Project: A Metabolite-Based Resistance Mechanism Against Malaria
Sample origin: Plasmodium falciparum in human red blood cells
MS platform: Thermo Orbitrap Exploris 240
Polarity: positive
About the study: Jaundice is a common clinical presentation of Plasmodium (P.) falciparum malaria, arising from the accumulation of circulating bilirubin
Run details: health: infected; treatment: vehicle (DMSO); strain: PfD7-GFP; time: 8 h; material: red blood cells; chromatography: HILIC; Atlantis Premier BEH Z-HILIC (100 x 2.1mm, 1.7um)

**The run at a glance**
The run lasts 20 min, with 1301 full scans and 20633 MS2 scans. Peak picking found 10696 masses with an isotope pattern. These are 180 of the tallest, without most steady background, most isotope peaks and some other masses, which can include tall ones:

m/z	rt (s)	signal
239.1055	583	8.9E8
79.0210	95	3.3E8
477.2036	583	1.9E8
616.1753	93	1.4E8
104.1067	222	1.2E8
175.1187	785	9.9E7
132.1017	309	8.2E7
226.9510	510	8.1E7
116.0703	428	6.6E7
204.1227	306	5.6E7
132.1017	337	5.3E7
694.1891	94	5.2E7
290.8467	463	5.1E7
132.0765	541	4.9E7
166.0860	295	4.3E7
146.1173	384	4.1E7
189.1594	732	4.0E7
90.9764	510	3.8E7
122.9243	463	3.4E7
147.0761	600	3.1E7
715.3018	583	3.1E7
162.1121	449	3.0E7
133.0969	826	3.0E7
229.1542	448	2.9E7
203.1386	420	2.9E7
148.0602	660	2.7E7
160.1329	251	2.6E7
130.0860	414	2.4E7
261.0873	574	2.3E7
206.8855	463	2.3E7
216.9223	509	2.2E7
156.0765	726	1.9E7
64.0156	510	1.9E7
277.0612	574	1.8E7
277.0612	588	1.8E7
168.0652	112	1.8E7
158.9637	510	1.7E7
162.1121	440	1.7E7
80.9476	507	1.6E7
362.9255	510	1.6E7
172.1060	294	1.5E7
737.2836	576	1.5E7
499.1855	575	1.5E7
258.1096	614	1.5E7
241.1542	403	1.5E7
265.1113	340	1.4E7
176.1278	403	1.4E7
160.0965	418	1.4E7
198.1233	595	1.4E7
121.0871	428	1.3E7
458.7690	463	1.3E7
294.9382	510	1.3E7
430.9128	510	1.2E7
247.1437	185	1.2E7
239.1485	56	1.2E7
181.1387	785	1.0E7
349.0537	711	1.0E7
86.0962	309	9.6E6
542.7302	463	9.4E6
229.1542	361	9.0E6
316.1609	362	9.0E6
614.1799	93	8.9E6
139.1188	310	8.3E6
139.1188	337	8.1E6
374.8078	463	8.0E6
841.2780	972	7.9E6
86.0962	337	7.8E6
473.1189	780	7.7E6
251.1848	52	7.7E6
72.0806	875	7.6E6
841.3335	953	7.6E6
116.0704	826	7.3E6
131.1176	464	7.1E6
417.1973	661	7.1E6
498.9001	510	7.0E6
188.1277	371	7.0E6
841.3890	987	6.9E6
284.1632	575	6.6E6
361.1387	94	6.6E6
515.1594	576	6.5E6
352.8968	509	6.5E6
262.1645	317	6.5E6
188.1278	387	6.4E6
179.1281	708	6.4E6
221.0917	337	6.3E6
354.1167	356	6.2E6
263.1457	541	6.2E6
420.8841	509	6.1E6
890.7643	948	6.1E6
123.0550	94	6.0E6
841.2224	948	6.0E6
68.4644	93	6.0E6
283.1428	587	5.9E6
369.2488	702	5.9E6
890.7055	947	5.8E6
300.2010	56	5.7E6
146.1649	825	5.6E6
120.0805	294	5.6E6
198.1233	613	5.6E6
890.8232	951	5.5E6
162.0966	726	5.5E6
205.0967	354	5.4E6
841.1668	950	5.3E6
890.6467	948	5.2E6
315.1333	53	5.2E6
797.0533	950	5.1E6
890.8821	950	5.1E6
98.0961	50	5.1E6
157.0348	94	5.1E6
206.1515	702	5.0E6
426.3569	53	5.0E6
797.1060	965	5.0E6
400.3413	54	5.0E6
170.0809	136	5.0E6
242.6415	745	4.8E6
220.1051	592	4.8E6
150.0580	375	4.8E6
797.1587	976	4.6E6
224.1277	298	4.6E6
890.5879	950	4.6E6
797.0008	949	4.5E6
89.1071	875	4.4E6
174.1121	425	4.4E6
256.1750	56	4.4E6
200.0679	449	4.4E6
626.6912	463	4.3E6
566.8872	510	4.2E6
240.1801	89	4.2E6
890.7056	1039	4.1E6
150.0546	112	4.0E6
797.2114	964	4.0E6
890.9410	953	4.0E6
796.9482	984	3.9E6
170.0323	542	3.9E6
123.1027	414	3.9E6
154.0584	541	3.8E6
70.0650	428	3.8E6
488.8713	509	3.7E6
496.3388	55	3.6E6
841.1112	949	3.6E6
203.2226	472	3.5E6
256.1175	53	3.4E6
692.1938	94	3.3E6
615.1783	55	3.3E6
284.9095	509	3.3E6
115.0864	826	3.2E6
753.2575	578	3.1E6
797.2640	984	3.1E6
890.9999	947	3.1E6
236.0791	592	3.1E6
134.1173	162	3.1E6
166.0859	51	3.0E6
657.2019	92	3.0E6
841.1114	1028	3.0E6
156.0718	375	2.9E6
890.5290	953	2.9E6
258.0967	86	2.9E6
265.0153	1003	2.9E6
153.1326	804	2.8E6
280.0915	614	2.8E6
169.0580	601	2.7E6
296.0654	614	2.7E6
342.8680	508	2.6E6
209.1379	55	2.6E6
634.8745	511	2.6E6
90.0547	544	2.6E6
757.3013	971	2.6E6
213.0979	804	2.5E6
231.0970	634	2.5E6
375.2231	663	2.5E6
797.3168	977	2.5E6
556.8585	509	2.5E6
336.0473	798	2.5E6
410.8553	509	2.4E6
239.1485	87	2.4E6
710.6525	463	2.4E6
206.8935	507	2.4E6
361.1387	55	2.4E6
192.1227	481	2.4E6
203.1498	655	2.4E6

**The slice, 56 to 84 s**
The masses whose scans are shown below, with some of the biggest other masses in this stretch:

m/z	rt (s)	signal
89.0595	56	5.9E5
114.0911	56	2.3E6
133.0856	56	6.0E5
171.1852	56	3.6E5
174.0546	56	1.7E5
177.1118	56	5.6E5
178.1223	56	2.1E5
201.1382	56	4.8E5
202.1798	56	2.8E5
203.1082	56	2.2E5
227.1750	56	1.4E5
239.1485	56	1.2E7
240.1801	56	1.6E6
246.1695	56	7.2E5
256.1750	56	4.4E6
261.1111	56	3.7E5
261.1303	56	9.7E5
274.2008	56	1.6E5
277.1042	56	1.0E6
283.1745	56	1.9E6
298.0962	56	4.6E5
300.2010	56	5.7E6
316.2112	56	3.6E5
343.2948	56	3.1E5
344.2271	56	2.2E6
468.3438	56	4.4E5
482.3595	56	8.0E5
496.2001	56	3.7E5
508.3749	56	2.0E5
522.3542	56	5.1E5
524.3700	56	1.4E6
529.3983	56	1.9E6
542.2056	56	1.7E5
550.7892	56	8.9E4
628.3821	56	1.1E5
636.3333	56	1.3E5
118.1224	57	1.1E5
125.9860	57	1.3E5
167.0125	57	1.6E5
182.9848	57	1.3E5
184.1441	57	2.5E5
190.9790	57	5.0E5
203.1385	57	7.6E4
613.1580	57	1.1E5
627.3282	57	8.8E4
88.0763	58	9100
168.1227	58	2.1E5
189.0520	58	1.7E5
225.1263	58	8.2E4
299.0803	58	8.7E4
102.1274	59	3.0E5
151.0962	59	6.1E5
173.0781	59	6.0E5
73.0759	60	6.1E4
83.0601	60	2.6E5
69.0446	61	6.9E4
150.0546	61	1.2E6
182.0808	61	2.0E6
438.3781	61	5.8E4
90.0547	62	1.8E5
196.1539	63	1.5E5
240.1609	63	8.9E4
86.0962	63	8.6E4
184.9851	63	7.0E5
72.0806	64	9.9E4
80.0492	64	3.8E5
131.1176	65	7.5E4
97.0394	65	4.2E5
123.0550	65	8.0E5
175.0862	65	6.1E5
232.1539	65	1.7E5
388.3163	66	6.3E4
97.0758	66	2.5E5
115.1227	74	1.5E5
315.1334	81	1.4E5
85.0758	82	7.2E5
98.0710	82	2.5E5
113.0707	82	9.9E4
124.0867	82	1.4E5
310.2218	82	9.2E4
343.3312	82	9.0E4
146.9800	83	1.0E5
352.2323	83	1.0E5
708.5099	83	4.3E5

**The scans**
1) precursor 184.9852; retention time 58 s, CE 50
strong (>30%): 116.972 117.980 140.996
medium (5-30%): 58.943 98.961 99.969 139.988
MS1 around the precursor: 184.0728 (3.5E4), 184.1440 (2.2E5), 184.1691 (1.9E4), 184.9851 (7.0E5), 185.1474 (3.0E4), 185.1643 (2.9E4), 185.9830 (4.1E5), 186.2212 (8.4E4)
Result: Likely inorganic or metal-containing ion.

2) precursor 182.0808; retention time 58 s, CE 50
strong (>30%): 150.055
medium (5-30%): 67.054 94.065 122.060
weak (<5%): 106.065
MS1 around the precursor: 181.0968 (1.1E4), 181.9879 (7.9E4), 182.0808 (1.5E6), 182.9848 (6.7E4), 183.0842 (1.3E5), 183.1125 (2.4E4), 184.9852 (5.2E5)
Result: The ion is C9H12NO3+.
Peak assignments: m/z 67.054 C5H7+ | m/z 94.065 C6H8N+ | m/z 122.060 C7H8NO+ | m/z 150.055 C8H8NO2+

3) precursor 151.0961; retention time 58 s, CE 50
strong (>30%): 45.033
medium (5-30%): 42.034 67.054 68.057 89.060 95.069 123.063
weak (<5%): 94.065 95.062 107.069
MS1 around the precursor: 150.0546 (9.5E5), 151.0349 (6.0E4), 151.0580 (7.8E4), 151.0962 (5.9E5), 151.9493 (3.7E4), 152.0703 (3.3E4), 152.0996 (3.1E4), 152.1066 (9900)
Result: Likely Triethylene glycol, OCCOCCOCCO (C6H14O4, [M+H]+).
Peak assignments: m/z 45.033 C2H5O+ | m/z 67.054 C5H7+ | m/z 89.060 C4H9O2+ from *CCOCCO
Candidates for C6H14O4 [M+H]+, with the chance of each: Triethylene glycol, OCCOCCOCCO, p=77% | other, p=23%

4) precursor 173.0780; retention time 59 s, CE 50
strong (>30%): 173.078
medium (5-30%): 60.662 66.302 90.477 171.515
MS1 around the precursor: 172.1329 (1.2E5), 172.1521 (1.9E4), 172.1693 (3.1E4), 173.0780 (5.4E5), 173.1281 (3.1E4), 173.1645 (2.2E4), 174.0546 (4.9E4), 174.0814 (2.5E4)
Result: Comes out with scan 3, and the two masses fit one molecule, C6H14O4, as [M+H]+ there and [M+Na]+ here. The ion is then C6H14NaO4+.

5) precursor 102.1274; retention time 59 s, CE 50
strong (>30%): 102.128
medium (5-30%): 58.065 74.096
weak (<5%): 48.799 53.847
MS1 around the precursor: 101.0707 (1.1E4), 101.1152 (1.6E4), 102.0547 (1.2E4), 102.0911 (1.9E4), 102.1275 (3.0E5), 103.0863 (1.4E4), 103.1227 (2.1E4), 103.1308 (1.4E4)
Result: Ion C6H16N+, likely [M+H]+ of C6H15N; structure open. Likely class: Organonitrogen compounds.
Peak assignments: m/z 58.065 C3H8N+ | m/z 74.096 C4H12N+ | m/z 102.128 precursor
Candidates for C6H15N [M+H]+, with the chance of each: Triethylamine, CCN(CC)CC, p=45% | other, p=55%

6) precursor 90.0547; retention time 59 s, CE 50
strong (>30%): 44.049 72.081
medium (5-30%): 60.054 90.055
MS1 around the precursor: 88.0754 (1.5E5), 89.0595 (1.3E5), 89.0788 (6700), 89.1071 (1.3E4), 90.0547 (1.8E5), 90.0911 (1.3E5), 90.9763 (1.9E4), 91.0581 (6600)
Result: Ion C3H8NO2+, likely [M+H]+ of C3H7NO2; structure open.
Peak assignments: m/z 44.049 C2H6N+ | m/z 90.055 precursor
Candidates for C3H7NO2 [M+H]+, with the chance of each: beta-Alanine, NCCC(=O)O, p=14% | Alanine, CC(N)C(=O)O, p=4% | Sarcosine, CNCC(=O)O, p=4% | other, p=78%

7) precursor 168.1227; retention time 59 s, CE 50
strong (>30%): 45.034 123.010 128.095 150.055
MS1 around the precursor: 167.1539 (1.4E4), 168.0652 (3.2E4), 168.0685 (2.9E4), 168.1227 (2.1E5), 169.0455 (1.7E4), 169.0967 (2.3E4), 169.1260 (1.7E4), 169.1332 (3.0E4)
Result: Tentative composition C6H18NO4+. Much of the strong signal is not assigned to this ion.

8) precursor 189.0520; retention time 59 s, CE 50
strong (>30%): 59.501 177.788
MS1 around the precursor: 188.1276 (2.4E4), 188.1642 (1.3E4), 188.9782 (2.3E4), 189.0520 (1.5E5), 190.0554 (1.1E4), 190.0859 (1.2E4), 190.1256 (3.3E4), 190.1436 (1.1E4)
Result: Elutes with scan 3, and together they fit one molecule, C6H14O4, as [M+H]+ there and [M+K]+ here. So this ion is probably C6H14KO4+.

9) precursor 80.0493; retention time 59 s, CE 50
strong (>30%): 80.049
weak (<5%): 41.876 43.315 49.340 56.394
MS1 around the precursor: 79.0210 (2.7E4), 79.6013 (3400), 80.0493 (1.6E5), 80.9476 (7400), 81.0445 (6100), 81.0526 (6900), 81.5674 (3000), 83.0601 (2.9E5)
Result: Tentative composition C5H6N+. This scan alone may not settle the call.

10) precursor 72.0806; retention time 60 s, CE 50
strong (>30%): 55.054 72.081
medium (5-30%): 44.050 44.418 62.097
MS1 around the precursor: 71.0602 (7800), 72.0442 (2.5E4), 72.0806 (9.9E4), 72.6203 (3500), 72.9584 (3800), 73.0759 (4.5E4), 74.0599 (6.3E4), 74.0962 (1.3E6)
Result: Ion C4H10N+, likely [M+H]+ of C4H9N; structure open.
Peak assignments: m/z 44.050 C2H6N+ | m/z 55.054 C4H7+ | m/z 72.081 precursor
Candidates for C4H9N [M+H]+, with the chance of each: Pyrrolidine, C1CCNC1, p=18% | butan-1-imine, CCCC=N, p=3% | other, p=79%

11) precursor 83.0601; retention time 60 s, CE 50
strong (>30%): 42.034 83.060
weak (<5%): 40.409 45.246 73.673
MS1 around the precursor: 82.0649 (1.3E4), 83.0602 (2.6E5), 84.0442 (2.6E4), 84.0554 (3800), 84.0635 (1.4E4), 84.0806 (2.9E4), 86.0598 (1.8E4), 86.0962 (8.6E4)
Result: The ion is C4H7N2+. This scan alone may not settle the call.
Peak assignments: m/z 42.034 C2H4N+ | m/z 83.060 precursor

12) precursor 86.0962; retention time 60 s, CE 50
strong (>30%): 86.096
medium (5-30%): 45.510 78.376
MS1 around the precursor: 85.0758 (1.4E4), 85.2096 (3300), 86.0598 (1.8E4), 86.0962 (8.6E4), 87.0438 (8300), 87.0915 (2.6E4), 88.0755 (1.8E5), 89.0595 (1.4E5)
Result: The ion is C5H12N+. This scan alone may not settle the call.

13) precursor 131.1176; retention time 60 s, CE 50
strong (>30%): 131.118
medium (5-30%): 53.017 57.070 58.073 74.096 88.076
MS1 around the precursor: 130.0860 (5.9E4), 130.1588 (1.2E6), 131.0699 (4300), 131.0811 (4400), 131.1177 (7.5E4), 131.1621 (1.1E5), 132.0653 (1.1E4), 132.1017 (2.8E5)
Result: Ion C6H15N2O+, likely [M+H]+ of C6H14N2O; structure open. The spectrum may be mixed.
Peak assignments: m/z 57.070 C4H9+ | m/z 74.096 C4H12N+ | m/z 88.076 C4H10NO+ | m/z 131.118 precursor
Candidates for C6H14N2O [M+H]+, with the chance of each: 2-amino-N-methyl-N-propan-2-ylacetamide, CC(C)N(C)C(=O)CN, p=10% | N-(1-aminoethyl)butanamide, CCCC(=O)NC(C)N, p=5% | other, p=85%

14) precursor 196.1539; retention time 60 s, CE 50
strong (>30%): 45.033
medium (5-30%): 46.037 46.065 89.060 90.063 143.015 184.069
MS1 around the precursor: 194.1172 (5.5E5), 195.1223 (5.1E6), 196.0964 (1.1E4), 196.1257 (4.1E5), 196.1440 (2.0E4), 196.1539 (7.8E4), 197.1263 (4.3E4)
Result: Tentative composition C8H22NO4+. The spectrum may be mixed.
Peak assignments: m/z 45.033 C2H5O+ | m/z 89.060 C4H9O2+

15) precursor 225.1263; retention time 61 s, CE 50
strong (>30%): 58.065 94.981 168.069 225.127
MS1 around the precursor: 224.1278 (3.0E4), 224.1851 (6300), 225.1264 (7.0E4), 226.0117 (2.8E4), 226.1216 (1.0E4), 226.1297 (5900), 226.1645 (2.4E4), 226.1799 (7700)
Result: Ion C8H21N2O3S+, likely [M+H]+ of C8H20N2O3S; structure open.
Peak assignments: m/z 58.065 C3H8N+ | m/z 94.981 CH3O3S+ | m/z 168.069 C5H14NO3S+ | m/z 225.127 precursor

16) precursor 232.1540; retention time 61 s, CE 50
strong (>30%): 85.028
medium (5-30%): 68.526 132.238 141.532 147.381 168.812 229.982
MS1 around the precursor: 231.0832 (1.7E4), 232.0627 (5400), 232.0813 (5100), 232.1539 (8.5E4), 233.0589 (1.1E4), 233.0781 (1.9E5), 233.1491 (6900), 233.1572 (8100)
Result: The ion is C11H22NO4+.
Peak assignments: m/z 85.028 C4H5O2+

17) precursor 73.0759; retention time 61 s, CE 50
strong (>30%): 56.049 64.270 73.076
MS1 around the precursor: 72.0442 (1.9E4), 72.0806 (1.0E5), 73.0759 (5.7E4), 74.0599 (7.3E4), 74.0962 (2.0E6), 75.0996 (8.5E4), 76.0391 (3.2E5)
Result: Ion C3H9N2+, likely [M+H]+ of C3H8N2; structure open. This scan alone may not settle the call.
Peak assignments: m/z 56.049 C3H6N+ | m/z 73.076 precursor
Candidates for C3H8N2 [M+H]+, with the chance of each: Pyrazolidine, C1CNNC1, p=14% | imidazolidine, C1CNCN1, p=7% | 3-methylaziridin-2-amine, CC1NC1N, p=3% | other, p=76%

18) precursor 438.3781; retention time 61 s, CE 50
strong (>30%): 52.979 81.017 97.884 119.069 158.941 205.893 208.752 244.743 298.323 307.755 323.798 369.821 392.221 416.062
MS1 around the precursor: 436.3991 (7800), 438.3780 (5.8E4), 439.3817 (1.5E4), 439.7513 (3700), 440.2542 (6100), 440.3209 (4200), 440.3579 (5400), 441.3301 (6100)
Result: The ion is C23H52NO6+. This scan alone may not settle the call. Much of the strong signal is not assigned to this ion.

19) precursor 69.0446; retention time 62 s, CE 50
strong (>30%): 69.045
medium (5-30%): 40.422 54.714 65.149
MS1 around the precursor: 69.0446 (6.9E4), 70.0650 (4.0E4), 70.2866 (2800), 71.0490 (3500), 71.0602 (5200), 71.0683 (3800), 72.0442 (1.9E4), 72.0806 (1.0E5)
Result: The ion is C3H5N2+. Possibly formed in the source.

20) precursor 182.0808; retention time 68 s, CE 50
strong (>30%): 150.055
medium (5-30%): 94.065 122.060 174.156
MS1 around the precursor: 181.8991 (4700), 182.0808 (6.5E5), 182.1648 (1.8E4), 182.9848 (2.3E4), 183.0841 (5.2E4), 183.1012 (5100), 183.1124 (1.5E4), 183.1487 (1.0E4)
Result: Ion C9H12NO3+, likely [M+H]+ of C9H11NO3; structure open.
Peak assignments: m/z 94.065 C6H8N+ | m/z 122.060 C7H8NO+ | m/z 150.055 C8H8NO2+
Candidates for C9H11NO3 [M+H]+, with the chance of each: 3-hydroxy-5-(methoxymethyl)-2-methylpyridine-4-carbaldehyde, COCc1cnc(C)c(O)c1C=O, p=13% | 1-methoxy-6-methyl-1,3-dihydrofuro[3,4-c]pyridin-7-ol, COC1OCc2cnc(C)c(O)c21, p=7% | other, p=80%

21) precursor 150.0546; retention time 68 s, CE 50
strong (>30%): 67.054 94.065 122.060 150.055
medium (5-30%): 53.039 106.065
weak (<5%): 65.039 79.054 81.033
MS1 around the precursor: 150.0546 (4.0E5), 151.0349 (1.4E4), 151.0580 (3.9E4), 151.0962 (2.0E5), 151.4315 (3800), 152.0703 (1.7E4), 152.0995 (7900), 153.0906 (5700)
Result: Comes out with scan 20, whose fragments include this mass, so it may be a piece broken off in the ion source. From this scan alone: The ion is C8H8NO2+. Likely class: Pyridines and derivatives.
Peak assignments: m/z 53.039 C4H5+ | m/z 65.039 C5H5+ | m/z 67.054 C5H7+ | m/z 79.054 C6H7+ | m/z 81.033 C5H5O+ | m/z 94.065 C6H8N+ | m/z 106.065 C7H8N+ | m/z 122.060 C7H8NO+ | m/z 150.055 precursor

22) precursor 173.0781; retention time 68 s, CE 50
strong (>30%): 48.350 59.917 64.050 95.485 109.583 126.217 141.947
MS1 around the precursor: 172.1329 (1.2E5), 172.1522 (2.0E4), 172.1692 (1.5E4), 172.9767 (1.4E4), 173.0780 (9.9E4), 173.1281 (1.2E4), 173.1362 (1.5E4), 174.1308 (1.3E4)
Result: Appears at about the same time as scan 3, and the two masses fit one molecule, C6H14O4, as [M+H]+ there and [M+Na]+ here. The ion is then C6H14NaO4+.

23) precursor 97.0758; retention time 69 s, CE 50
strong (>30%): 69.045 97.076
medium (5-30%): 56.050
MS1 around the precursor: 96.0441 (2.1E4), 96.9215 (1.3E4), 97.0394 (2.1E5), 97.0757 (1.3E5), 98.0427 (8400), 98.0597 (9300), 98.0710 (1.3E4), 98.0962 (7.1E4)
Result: The ion is C5H9N2+.
Peak assignments: m/z 56.050 C3H6N+ | m/z 69.045 C3H5N2+ | m/z 97.076 precursor

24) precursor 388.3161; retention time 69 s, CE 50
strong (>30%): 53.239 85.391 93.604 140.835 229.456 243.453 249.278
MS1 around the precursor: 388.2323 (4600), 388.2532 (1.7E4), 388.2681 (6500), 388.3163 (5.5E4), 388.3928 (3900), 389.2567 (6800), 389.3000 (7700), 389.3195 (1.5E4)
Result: Tentative composition C20H42N3O4+. Another ion of the same compound would help confirm this. Much of the strong signal is not assigned to this ion.

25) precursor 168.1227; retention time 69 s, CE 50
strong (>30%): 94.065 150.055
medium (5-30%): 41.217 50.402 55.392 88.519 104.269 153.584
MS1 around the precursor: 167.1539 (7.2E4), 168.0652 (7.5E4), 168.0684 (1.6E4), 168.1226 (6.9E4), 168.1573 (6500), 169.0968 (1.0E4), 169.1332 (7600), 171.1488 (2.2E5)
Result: Tentative composition C6H18NO4+. This scan alone may not settle the call. Much of the strong signal is not assigned to this ion. The spectrum may be mixed.

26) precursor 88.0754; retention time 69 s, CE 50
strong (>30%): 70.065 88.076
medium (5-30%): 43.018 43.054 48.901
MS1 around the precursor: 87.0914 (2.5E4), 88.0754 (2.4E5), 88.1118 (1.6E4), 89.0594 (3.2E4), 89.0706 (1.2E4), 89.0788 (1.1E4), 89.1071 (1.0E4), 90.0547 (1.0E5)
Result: Ion C4H10NO+, likely [M+H]+ of C4H9NO; structure open.
Peak assignments: m/z 43.018 C2H3O+ | m/z 43.054 C3H7+ | m/z 70.065 C4H8N+ | m/z 88.076 precursor
Candidates for C4H9NO [M+H]+, with the chance of each: 3-aminobutan-2-one, CC(=O)C(C)N, p=19% | other, p=81%

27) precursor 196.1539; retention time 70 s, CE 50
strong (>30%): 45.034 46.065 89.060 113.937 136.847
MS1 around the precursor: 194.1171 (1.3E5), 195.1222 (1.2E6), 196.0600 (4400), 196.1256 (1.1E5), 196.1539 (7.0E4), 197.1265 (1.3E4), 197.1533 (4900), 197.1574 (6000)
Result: The ion is C8H22NO4+.
Peak assignments: m/z 45.034 C2H5O+ | m/z 46.065 C2H8N+ | m/z 89.060 C4H9O2+
Candidates for C8H18O4 [M+NH4]+, with the chance of each: 2-(2-(2-ethoxyethoxy)ethoxy)ethanol, COCCOCCOCCOC, p=11% | other, p=89%

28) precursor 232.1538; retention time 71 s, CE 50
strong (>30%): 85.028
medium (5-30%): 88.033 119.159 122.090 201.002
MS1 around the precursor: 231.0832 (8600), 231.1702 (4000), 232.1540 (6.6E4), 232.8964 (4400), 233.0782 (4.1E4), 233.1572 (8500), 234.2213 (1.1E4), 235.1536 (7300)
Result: The ion is C11H22NO4+.
Peak assignments: m/z 85.028 C4H5O2+

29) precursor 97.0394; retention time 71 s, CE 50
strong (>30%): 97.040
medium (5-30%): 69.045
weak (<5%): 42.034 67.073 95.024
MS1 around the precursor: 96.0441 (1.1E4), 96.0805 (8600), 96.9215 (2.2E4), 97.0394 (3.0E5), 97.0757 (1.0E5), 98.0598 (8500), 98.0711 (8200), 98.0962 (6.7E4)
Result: Ion C4H5N2O+, likely [M+H]+ of C4H4N2O; structure open.
Peak assignments: m/z 42.034 C2H4N+ | m/z 69.045 C3H5N2+ | m/z 97.040 precursor
Candidates for C4H4N2O [M+H]+, with the chance of each: 1H-imidazole-5-carbaldehyde, O=Cc1cnc[nH]1, p=49% | other, p=51%

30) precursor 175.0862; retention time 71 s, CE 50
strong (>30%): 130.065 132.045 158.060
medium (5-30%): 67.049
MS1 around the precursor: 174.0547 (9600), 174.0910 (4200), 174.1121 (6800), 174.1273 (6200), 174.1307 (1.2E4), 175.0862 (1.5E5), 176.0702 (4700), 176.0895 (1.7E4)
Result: Ion C10H11N2O+, likely [M+H]+ of C10H10N2O; structure open.
Peak assignments: m/z 130.065 C9H8N+ | m/z 132.045 C8H6NO+ | m/z 158.060 C10H8NO+
Candidates for C10H10N2O [M+H]+, with the chance of each: indole-3-acetamide, NC(=O)Cc1c[nH]c2ccccc12, p=34% | other, p=66%

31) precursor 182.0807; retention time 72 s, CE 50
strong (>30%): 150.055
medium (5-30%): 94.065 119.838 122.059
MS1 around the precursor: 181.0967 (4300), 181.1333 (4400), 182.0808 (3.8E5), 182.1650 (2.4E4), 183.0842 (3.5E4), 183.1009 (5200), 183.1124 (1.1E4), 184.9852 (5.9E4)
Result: Ion C9H12NO3+, likely [M+H]+ of C9H11NO3; structure open.
Peak assignments: m/z 94.065 C6H8N+ | m/z 122.059 C7H8NO+ | m/z 150.055 C8H8NO2+
Candidates for C9H11NO3 [M+H]+, with the chance of each: 3-hydroxy-5-(methoxymethyl)-2-methylpyridine-4-carbaldehyde, COCc1cnc(C)c(O)c1C=O, p=13% | 1-methoxy-6-methyl-1,3-dihydrofuro[3,4-c]pyridin-7-ol, COC1OCc2cnc(C)c(O)c21, p=7% | other, p=80%

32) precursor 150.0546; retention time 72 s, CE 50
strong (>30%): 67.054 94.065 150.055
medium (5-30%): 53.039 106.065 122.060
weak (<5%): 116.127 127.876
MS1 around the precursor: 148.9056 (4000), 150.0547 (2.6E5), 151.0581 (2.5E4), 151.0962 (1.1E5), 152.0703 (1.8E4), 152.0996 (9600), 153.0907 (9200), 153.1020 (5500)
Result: Elutes with scan 20, whose fragments include this mass, so it may be a piece broken off in the ion source. Without that clue: The ion is C8H8NO2+. Likely class: Pyridines and derivatives.
Peak assignments: m/z 53.039 C4H5+ | m/z 67.054 C5H7+ | m/z 94.065 C6H8N+ | m/z 106.065 C7H8N+ | m/z 122.060 C7H8NO+ | m/z 150.055 precursor

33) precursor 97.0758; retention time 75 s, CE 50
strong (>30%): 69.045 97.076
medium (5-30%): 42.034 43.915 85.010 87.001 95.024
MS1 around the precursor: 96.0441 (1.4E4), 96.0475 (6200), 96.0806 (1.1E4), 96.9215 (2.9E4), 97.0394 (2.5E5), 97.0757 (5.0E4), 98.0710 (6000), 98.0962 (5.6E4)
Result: Ion C5H9N2+, likely [M+H]+ of C5H8N2; structure open. This scan alone may not settle the call. The spectrum may be mixed.
Peak assignments: m/z 42.034 C2H4N+ | m/z 69.045 C3H5N2+ | m/z 97.076 precursor
Candidates for C5H8N2 [M+H]+, with the chance of each: 1-ethylimidazole, CCn1ccnc1, p=10% | 1-ethylpyrazole, CCn1cccn1, p=5% | Pyrrolidine-1-carbonitrile, N#CN1CCCC1, p=4% | other, p=81%

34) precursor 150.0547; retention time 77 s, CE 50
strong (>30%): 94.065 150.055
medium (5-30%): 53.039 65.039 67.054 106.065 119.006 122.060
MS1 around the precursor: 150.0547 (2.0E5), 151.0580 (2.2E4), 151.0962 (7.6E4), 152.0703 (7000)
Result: Appears at about the same time as scan 20, whose fragments include this mass, so it may be a piece formed before the scan. Going by this scan only: [M+H-H2O]+ of Pyridoxal (C8H9NO3); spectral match. Cc1ncc(CO)c(C=O)c1O.
Peak assignments: m/z 53.039 C4H5+ | m/z 65.039 C5H5+ | m/z 67.054 C5H7+ | m/z 94.065 C6H8N+ | m/z 106.065 C7H8N+ | m/z 122.060 C7H8NO+ | m/z 150.055 precursor

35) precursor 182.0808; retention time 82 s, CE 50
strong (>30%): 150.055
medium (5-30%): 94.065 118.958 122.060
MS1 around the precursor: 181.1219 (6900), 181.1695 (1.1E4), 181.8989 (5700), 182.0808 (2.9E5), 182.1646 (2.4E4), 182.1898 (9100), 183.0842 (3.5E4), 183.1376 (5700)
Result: Ion C9H12NO3+, likely [M+H]+ of C9H11NO3; structure open.
Peak assignments: m/z 94.065 C6H8N+ | m/z 122.060 C7H8NO+ | m/z 150.055 C8H8NO2+
Candidates for C9H11NO3 [M+H]+, with the chance of each: 3-hydroxy-5-(methoxymethyl)-2-methylpyridine-4-carbaldehyde, COCc1cnc(C)c(O)c1C=O, p=13% | 1-methoxy-6-methyl-1,3-dihydrofuro[3,4-c]pyridin-7-ol, COC1OCc2cnc(C)c(O)c21, p=7% | other, p=80%

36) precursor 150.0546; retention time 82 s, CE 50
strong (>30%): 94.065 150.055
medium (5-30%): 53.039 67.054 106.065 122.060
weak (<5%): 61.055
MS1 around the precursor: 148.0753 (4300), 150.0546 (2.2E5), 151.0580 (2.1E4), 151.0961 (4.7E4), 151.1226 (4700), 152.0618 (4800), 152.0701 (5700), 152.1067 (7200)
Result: This mass peaks at the same time as that of scan 20, whose fragments include this mass, so it may be a piece broken off in the ion source. From this scan alone: The ion is C8H8NO2+. Likely class: Pyridines and derivatives.
Peak assignments: m/z 53.039 C4H5+ | m/z 67.054 C5H7+ | m/z 94.065 C6H8N+ | m/z 106.065 C7H8N+ | m/z 122.060 C7H8NO+ | m/z 150.055 precursor

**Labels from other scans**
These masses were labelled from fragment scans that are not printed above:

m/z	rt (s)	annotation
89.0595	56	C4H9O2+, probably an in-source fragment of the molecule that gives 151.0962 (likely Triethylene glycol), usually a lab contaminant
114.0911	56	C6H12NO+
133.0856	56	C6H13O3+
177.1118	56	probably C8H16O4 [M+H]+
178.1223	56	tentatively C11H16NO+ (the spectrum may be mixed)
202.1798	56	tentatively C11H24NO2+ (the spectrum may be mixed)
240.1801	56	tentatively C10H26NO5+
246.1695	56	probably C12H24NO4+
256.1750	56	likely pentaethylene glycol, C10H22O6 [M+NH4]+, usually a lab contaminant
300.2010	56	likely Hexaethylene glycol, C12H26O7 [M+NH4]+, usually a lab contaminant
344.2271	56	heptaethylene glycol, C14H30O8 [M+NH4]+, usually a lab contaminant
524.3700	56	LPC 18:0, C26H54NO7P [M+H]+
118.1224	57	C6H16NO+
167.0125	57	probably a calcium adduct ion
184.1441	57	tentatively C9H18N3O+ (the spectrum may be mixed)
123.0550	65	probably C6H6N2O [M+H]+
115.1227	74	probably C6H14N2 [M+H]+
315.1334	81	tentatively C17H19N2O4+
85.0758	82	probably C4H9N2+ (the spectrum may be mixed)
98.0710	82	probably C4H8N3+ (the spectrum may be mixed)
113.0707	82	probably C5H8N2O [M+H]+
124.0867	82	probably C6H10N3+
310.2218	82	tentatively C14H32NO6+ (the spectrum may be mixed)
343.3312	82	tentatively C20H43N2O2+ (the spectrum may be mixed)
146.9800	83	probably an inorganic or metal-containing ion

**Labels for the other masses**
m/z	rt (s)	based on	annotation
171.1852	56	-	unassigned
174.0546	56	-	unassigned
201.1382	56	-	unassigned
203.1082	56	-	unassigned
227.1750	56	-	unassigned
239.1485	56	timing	probably [M+H]+ of the molecule that gives 256.1750 (likely pentaethylene glycol), usually a lab contaminant
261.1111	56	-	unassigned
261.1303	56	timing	probably [M+Na]+ of the molecule that gives 256.1750 (likely pentaethylene glycol), usually a lab contaminant
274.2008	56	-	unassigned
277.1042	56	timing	probably [M+K]+ of the molecule that gives 256.1750 (likely pentaethylene glycol), usually a lab contaminant
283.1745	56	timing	probably [M+H]+ of the molecule that gives 300.2010 (likely Hexaethylene glycol), usually a lab contaminant
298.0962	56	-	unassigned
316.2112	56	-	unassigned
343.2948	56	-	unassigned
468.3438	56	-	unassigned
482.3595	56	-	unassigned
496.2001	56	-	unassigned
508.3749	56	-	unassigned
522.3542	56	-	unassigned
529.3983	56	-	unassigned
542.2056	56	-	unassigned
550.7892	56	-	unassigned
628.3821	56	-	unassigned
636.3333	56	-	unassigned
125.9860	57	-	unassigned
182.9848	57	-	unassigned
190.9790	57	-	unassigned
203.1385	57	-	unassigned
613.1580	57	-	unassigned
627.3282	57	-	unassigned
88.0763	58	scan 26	probably C4H9NO [M+H]+
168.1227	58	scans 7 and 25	tentatively C6H18NO4+ (the spectrum may be mixed), in a PEG-type series, so probably a contaminant
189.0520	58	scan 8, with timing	probably [M+K]+ of the molecule that gives 151.0962 (likely Triethylene glycol), usually a lab contaminant
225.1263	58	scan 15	probably C8H20N2O3S [M+H]+
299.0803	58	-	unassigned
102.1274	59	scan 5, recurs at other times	probably C6H15N [M+H]+ (perhaps background, or a peak's tail)
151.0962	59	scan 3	likely Triethylene glycol, C6H14O4 [M+H]+, usually a lab contaminant
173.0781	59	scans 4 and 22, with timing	probably [M+Na]+ of the molecule that gives 151.0962 (likely Triethylene glycol), usually a lab contaminant
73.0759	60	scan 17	probably C3H8N2 [M+H]+
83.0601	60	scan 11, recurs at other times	probably C4H7N2+ (perhaps background, or a peak's tail)
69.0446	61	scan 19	probably C3H5N2+
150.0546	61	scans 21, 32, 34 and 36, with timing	putatively Pyridoxal, C8H9NO3 [M+H-H2O]+, though it may just be an in-source fragment of the molecule that gives 182.0808 (C9H11NO3)
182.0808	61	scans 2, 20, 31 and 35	probably C9H11NO3 [M+H]+
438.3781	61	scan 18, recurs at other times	probably C23H52NO6+ (the spectrum may be mixed) (perhaps background, or a peak's tail)
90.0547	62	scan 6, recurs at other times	probably C3H7NO2 [M+H]+ (perhaps background, or a peak's tail)
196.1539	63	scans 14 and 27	tentatively C8H22NO4+ (the spectrum may be mixed)
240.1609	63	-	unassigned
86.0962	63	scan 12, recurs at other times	probably C5H12N+ (perhaps background, or a peak's tail)
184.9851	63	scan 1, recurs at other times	probably an inorganic or metal-containing ion (perhaps background, or a peak's tail)
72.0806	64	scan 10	probably C4H9N [M+H]+
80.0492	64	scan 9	tentatively C5H6N+
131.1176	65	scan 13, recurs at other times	probably C6H14N2O [M+H]+ (the spectrum may be mixed) (perhaps background, or a peak's tail)
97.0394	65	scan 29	probably C4H4N2O [M+H]+
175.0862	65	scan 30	probably C10H10N2O [M+H]+
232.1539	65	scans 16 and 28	C11H22NO4+
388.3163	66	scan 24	tentatively C20H42N3O4+ (the spectrum may be mixed)
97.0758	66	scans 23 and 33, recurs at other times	probably C5H8N2 [M+H]+ (the spectrum may be mixed) (perhaps background, or a peak's tail)
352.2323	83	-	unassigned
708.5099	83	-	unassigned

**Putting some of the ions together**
- At 56 s, 2 masses probably come from one molecule, likely Hexaethylene glycol (C12H26O7), usually a lab contaminant: 300.2010 [M+NH4]+ and 283.1745 [M+H]+.
- At 56 s, 4 masses probably come from one molecule, likely pentaethylene glycol (C10H22O6), usually a lab contaminant: 256.1750 [M+NH4]+, 239.1485 [M+H]+, 261.1303 [M+Na]+ and 277.1042 [M+K]+.
- At 59 s, 4 masses probably come from one molecule, likely Triethylene glycol (C6H14O4), usually a lab contaminant: 151.0962 [M+H]+, 173.0781 [M+Na]+, 189.0520 [M+K]+ and 89.0595 fragment.